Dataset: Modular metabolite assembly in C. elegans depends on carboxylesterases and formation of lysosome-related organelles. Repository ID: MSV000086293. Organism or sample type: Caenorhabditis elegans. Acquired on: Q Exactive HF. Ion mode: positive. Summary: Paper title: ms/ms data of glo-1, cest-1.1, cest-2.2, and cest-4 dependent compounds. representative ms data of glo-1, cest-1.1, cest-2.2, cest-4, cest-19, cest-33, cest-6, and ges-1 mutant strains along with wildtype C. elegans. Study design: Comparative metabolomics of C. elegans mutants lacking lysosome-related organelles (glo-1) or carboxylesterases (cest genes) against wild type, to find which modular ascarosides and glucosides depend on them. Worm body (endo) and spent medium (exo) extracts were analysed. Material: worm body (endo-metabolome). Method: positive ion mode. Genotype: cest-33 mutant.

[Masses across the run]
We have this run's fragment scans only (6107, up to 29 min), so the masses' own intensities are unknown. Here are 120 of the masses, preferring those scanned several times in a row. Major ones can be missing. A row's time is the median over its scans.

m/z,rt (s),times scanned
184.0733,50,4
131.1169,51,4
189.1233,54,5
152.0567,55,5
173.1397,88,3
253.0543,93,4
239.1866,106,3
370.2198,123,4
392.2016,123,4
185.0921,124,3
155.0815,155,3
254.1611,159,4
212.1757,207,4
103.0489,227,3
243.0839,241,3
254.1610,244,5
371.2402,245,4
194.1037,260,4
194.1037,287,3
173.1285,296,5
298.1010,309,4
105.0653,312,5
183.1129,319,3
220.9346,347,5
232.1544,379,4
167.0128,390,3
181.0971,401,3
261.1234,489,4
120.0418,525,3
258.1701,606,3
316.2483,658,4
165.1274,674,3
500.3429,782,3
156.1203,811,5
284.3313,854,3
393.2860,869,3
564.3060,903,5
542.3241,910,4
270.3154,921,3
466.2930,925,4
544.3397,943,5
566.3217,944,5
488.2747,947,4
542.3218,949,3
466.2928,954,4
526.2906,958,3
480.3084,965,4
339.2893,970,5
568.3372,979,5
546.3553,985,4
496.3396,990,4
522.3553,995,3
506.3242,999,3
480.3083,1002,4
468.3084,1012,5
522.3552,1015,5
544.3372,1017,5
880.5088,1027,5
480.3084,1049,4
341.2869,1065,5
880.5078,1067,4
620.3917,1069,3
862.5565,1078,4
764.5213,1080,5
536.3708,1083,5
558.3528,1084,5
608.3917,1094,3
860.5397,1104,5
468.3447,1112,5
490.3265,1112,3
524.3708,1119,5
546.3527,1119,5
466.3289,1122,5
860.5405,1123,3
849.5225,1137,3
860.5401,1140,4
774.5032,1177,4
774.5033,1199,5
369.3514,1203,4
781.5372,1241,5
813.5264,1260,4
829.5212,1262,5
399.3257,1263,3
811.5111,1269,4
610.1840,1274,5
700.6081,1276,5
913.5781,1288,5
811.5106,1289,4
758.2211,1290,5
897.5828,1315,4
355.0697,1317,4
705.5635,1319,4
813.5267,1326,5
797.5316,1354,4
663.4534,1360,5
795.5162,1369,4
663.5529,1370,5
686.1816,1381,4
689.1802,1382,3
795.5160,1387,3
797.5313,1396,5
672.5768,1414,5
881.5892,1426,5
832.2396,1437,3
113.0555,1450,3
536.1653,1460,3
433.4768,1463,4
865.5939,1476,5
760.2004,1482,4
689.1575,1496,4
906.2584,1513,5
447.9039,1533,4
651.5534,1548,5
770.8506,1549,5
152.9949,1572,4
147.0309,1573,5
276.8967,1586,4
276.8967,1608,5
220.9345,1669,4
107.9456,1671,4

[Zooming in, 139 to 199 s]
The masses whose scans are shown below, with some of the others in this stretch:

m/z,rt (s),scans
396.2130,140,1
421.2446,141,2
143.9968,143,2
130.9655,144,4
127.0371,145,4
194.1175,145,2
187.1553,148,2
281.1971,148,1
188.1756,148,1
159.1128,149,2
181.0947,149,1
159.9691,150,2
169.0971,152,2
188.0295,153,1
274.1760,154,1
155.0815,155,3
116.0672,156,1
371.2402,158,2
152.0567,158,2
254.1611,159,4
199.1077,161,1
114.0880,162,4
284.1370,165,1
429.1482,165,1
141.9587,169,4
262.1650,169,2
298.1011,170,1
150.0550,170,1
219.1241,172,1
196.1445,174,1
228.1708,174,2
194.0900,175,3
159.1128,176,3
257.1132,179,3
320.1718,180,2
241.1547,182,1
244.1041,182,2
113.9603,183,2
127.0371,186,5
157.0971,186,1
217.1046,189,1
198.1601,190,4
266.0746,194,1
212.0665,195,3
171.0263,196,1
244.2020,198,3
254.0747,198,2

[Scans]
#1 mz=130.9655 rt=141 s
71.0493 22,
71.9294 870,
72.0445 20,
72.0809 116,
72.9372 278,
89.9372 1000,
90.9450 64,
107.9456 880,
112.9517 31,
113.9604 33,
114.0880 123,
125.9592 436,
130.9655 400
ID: Likely inorganic or metal-containing ion. Confidence 0.80.

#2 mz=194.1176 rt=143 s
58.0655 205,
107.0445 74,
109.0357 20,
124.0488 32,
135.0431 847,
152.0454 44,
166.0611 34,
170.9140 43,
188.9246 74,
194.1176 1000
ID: Tentative composition C11H16NO2+. This scan alone may not settle the call. Confidence 0.75.
Annotated peaks:
- 58.0655 C3H8N+
- 135.0431 C8H7O2+ (loss of C3H9N)
- 194.1176 C11H16NO2+ (precursor)

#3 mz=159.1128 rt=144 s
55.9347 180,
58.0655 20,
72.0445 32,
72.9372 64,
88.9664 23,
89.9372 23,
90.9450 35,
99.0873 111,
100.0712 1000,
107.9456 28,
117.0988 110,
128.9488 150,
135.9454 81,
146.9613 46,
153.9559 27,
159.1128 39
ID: Tentative composition C7H15N2O2+. This scan alone may not settle the call. Some main peaks are unassigned, so the spectrum may be mixed.

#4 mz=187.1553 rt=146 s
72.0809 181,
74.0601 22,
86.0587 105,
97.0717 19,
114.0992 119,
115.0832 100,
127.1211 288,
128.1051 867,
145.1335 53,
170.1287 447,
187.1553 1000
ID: Likely formula C8H18N4O ([M+H]+, ion C8H19N4O+). Confidence 0.99. Class: Carboxylic acids and derivatives.
Candidates for C8H18N4O [M+H]+, with the chance of each:
- C3:0 Agmatine, CCC(=O)NCCCCNC(=N)N (0.38)
- CC(=O)CNCCCCNC(=N)N (0.12)
- CCC(=O)NC(=N)NCCCCN (in silico) (0.04)
- not listed (0.46)
Annotated peaks:
- 72.0809 C4H10N+
- 86.0587 C4H8NO+
- 145.1335 C7H17N2O+ (loss of CH2N2)
- 170.1287 C8H16N3O+ (loss of NH3)
- 187.1553 C8H19N4O+ (precursor)

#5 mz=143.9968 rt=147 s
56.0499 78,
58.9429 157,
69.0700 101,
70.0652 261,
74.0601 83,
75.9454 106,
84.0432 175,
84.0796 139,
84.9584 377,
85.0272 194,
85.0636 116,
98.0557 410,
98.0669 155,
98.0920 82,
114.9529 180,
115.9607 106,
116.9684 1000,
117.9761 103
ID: No formula scored well. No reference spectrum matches.

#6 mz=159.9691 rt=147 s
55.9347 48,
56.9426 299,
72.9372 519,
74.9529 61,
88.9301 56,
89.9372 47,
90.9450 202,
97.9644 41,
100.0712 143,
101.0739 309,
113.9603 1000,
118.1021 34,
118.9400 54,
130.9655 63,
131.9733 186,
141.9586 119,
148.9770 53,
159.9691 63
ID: Likely inorganic or metal-containing ion. Confidence 0.80.

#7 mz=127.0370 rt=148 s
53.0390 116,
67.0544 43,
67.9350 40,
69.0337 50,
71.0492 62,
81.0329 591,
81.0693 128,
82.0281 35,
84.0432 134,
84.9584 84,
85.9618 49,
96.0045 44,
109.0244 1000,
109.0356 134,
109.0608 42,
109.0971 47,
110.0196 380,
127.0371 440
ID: Low-mass fragments fit 81.0329 C5H5O+, 71.0492 C4H7O+. No formula scored well. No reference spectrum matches.

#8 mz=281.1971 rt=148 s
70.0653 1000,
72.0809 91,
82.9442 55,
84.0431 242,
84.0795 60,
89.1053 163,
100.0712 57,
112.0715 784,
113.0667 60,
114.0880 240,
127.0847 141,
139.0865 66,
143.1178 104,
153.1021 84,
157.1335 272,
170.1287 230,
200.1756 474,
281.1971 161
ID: Low-mass fragments fit 72.0809 C4H10N+, 70.0653 C4H8N+. No formula scored well. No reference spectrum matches.

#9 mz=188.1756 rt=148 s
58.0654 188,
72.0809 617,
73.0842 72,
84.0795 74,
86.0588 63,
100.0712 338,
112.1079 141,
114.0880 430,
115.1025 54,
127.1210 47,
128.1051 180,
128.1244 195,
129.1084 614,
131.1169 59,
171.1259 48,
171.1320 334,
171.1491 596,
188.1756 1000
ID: Ion formula C9H22N3O+; adduct and structure open. This scan alone may not settle the call.

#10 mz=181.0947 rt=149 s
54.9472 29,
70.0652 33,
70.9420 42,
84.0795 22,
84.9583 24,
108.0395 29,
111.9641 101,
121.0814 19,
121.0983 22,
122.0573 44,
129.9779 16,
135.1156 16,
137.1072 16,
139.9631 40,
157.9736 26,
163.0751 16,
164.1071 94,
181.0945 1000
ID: Ion formula C7H14N2NaO2+; adduct and structure open. Another ion of the same compound would help confirm this.

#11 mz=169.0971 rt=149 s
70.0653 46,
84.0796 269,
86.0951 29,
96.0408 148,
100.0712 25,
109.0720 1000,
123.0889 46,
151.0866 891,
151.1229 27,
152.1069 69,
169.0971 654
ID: Ion formula C8H13N2O2+; adduct and structure open. Another ion of the same compound would help confirm this. Confidence 0.98.
Annotated peaks:
- 70.0653 C4H8N+ (loss of C4H5NO2)
- 84.0796 C5H10N+ (loss of C3H3NO2)
- 151.0866 C8H11N2O+ (loss of H2O)
- 169.0971 C8H13N2O2+ (precursor)

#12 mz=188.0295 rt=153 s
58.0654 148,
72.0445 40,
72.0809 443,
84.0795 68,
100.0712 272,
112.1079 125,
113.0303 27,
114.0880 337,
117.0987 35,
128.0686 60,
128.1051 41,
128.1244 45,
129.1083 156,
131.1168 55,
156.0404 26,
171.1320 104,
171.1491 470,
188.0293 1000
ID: No formula scored well. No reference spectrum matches.

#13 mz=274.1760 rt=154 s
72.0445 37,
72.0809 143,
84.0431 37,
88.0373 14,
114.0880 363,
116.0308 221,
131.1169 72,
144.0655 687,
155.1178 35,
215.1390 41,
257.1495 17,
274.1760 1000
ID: Likely formula C12H23N3O4 ([M+H]+, ion C12H24N3O4+). Confidence 0.96. Class: Carboxylic acids and derivatives.
Annotated peaks:
- 72.0445 C3H6NO+
- 72.0809 C4H10N+
- 84.0431 C4H6NO+
- 131.1169 C6H15N2O+
- 144.0655 C6H10NO3+
- 155.1178 C8H15N2O+
- 215.1390 C10H19N2O3+ (loss of C2H5NO)
- 274.1760 C12H24N3O4+ (precursor)

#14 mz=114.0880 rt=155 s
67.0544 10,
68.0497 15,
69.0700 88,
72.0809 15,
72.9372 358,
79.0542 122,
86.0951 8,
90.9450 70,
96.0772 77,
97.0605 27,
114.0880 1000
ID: Precursor loses H2O to 96.0772. No formula scored well. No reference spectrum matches.

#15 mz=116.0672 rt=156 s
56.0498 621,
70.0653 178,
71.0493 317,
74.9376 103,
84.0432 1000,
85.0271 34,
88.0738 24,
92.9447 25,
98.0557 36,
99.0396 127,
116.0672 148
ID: Precursor loses NH3 to 99.0396. No formula scored well. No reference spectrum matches.

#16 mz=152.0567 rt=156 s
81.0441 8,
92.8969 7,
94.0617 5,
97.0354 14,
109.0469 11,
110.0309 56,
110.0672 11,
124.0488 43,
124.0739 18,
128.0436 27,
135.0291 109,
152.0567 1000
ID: Tentative composition C5H6N5O+. This scan alone may not settle the call.

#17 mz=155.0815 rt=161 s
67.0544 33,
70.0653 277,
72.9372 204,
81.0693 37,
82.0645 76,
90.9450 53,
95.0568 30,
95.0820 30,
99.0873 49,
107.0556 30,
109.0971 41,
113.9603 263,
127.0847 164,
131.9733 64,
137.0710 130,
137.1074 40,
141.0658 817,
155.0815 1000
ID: Likely formula C7H10N2O2 ([M+H]+, ion C7H11N2O2+). Confidence 0.92.
Annotated peaks:
- 70.0653 C4H8N+ (loss of C3H3NO2)
- 81.0693 C6H9+ (loss of CH2N2O2)
- 82.0645 C5H8N+ (loss of C2H3NO2)
- 137.0710 C7H9N2O+ (loss of H2O)
- 141.0658 C6H9N2O2+ (loss of CH2)
- 155.0815 C7H11N2O2+ (precursor)

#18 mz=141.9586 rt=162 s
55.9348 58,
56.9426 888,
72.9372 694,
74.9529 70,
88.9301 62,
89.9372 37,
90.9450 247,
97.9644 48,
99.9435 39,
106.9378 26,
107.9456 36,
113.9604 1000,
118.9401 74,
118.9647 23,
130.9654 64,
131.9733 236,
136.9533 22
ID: Likely inorganic or metal-containing ion. Confidence 0.80.

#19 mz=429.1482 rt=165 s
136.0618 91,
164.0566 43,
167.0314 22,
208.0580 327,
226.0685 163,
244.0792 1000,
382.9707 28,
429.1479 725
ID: Likely formula C16H26N2O10 ([M+Na]+, ion C16H26N2NaO10+).

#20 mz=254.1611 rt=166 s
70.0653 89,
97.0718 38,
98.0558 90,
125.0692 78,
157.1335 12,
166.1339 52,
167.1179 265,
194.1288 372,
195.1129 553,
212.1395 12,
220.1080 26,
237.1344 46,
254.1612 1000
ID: Tentative composition C11H20N5O2+. Another ion of the same compound would help confirm this. Confidence 0.79.
Annotated peaks:
- 70.0653 C4H8N+
- 166.1339 C9H16N3+ (loss of C2H4N2O2)
- 167.1179 C9H15N2O+ (loss of C2H5N3O)
- 194.1288 C10H16N3O+ (loss of CH4N2O)
- 195.1129 C10H15N2O2+ (loss of CH5N3)
- 237.1344 C11H17N4O2+ (loss of NH3)
- 254.1612 C11H20N5O2+ (precursor)

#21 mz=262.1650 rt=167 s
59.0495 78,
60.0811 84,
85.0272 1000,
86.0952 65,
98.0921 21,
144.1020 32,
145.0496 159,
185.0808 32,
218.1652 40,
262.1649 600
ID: Lipid: CAR 5:0;O (C12H23NO5, [M+H]+). Only the carbons, unsaturation and extra oxygens of the chain are known.
Annotated peaks:
- 59.0495 C3H7O+
- 60.0811 C3H10N+
- 85.0272 C4H5O2+
- 86.0952 C5H12N+
- 145.0496 C6H9O4+
- 262.1649 C12H24NO5+ (precursor)

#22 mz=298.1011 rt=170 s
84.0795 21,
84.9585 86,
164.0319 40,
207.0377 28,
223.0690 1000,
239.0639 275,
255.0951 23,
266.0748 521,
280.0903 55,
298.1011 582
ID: Precursor loses CH4O to 266.0748, C2H5NO2 to 223.0690. No formula scored well. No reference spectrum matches.

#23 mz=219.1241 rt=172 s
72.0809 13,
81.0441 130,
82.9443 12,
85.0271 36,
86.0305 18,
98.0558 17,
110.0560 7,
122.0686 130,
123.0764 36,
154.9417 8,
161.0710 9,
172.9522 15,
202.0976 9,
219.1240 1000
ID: Tentative composition C11H15N4O+. Another ion of the same compound would help confirm this.

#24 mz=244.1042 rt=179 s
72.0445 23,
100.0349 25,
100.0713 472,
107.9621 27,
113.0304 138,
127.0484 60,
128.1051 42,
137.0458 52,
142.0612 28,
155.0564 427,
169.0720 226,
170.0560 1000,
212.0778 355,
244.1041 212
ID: Precursor loses CH4O to 212.0778, C2H5NO2 to 169.0720. No formula scored well. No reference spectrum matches.

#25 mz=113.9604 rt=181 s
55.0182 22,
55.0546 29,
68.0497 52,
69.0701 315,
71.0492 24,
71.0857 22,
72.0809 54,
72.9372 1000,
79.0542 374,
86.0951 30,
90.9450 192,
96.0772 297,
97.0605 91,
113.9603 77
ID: No formula scored well. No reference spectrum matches.

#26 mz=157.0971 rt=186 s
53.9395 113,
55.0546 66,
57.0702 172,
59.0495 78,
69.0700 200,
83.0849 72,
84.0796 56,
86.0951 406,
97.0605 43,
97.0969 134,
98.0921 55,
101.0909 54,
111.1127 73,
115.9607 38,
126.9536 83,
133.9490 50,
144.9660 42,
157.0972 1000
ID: Tentative composition C7H13N2O2+. Confidence 0.70.
Annotated peaks:
- 55.0546 C4H7+
- 57.0702 C4H9+
- 59.0495 C3H7O+ (loss of C4H6N2O)
- 69.0700 C5H9+ (loss of C2H4N2O2)
- 83.0849 C6H11+ (loss of CH2N2O2)
- 84.0796 C5H10N+ (loss of C2H3NO2)
- 86.0951 C5H12N+ (loss of C2HNO2)
- 157.0972 C7H13N2O2+ (precursor)

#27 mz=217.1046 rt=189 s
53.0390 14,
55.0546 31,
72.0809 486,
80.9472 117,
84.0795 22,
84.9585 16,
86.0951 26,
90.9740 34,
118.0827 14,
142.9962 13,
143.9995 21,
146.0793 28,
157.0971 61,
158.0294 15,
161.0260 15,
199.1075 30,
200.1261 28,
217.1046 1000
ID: Tentative composition C8H18NaO5+. The call may need more than this one scan.

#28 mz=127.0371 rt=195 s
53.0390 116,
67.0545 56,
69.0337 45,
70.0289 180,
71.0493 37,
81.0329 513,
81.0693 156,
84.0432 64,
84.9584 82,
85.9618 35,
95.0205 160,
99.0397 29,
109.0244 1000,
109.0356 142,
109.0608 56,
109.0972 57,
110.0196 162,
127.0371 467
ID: Low-mass fragments fit 81.0329 C5H5O+. No formula scored well. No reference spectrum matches.

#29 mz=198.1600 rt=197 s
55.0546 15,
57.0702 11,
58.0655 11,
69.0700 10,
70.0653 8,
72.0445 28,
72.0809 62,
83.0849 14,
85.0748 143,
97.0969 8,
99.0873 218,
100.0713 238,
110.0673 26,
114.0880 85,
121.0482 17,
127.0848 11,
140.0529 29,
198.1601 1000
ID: Tentative composition C10H20N3O+. Another ion of the same compound would help confirm this.

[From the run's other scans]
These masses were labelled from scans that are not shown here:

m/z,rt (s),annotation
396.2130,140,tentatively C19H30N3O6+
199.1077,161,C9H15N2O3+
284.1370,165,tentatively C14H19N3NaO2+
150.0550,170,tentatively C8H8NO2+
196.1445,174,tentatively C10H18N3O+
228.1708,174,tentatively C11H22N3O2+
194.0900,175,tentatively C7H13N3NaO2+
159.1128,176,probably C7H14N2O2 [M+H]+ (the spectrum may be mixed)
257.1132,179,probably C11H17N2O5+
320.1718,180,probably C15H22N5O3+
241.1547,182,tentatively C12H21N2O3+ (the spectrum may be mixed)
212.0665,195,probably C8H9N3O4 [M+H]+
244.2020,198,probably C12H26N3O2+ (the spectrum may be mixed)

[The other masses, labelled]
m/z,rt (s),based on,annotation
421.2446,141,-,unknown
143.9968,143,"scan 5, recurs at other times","unknown (perhaps background, or a peak's tail)"
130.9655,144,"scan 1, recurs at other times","probably an inorganic or metal-containing ion (perhaps background, or a peak's tail)"
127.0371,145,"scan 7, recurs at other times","unknown (perhaps background, or a peak's tail)"
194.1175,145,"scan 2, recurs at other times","tentatively C11H16NO2+ (perhaps background, or a peak's tail)"
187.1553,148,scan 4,probably C8H18N4O [M+H]+
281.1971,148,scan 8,unknown
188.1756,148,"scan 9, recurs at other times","probably C9H22N3O+ (perhaps background, or a peak's tail)"
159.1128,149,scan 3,tentatively C7H15N2O2+ (the spectrum may be mixed)
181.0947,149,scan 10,probably C7H14N2NaO2+
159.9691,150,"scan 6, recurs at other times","probably an inorganic or metal-containing ion (perhaps background, or a peak's tail)"
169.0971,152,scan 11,probably C8H13N2O2+
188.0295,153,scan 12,unknown
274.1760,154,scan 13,probably C12H23N3O4 [M+H]+
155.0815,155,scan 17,probably C7H10N2O2 [M+H]+
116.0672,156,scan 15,unknown
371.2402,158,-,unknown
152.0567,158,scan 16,tentatively C5H6N5O+
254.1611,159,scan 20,tentatively C11H20N5O2+
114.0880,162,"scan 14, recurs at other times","unknown (perhaps background, or a peak's tail)"
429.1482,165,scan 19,probably C16H26N2O10 [M+Na]+
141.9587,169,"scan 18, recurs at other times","probably an inorganic or metal-containing ion (perhaps background, or a peak's tail)"
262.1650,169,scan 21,"CAR 5:0;O, C12H23NO5 [M+H]+"
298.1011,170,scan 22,unknown
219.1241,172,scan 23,tentatively C11H15N4O+
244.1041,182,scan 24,unknown
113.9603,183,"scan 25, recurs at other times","unknown (perhaps background, or a peak's tail)"
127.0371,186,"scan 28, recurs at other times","unknown (perhaps background, or a peak's tail)"
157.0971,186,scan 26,tentatively C7H13N2O2+
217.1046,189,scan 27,tentatively C8H18NaO5+
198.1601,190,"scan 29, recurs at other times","tentatively C10H20N3O+ (perhaps background, or a peak's tail)"
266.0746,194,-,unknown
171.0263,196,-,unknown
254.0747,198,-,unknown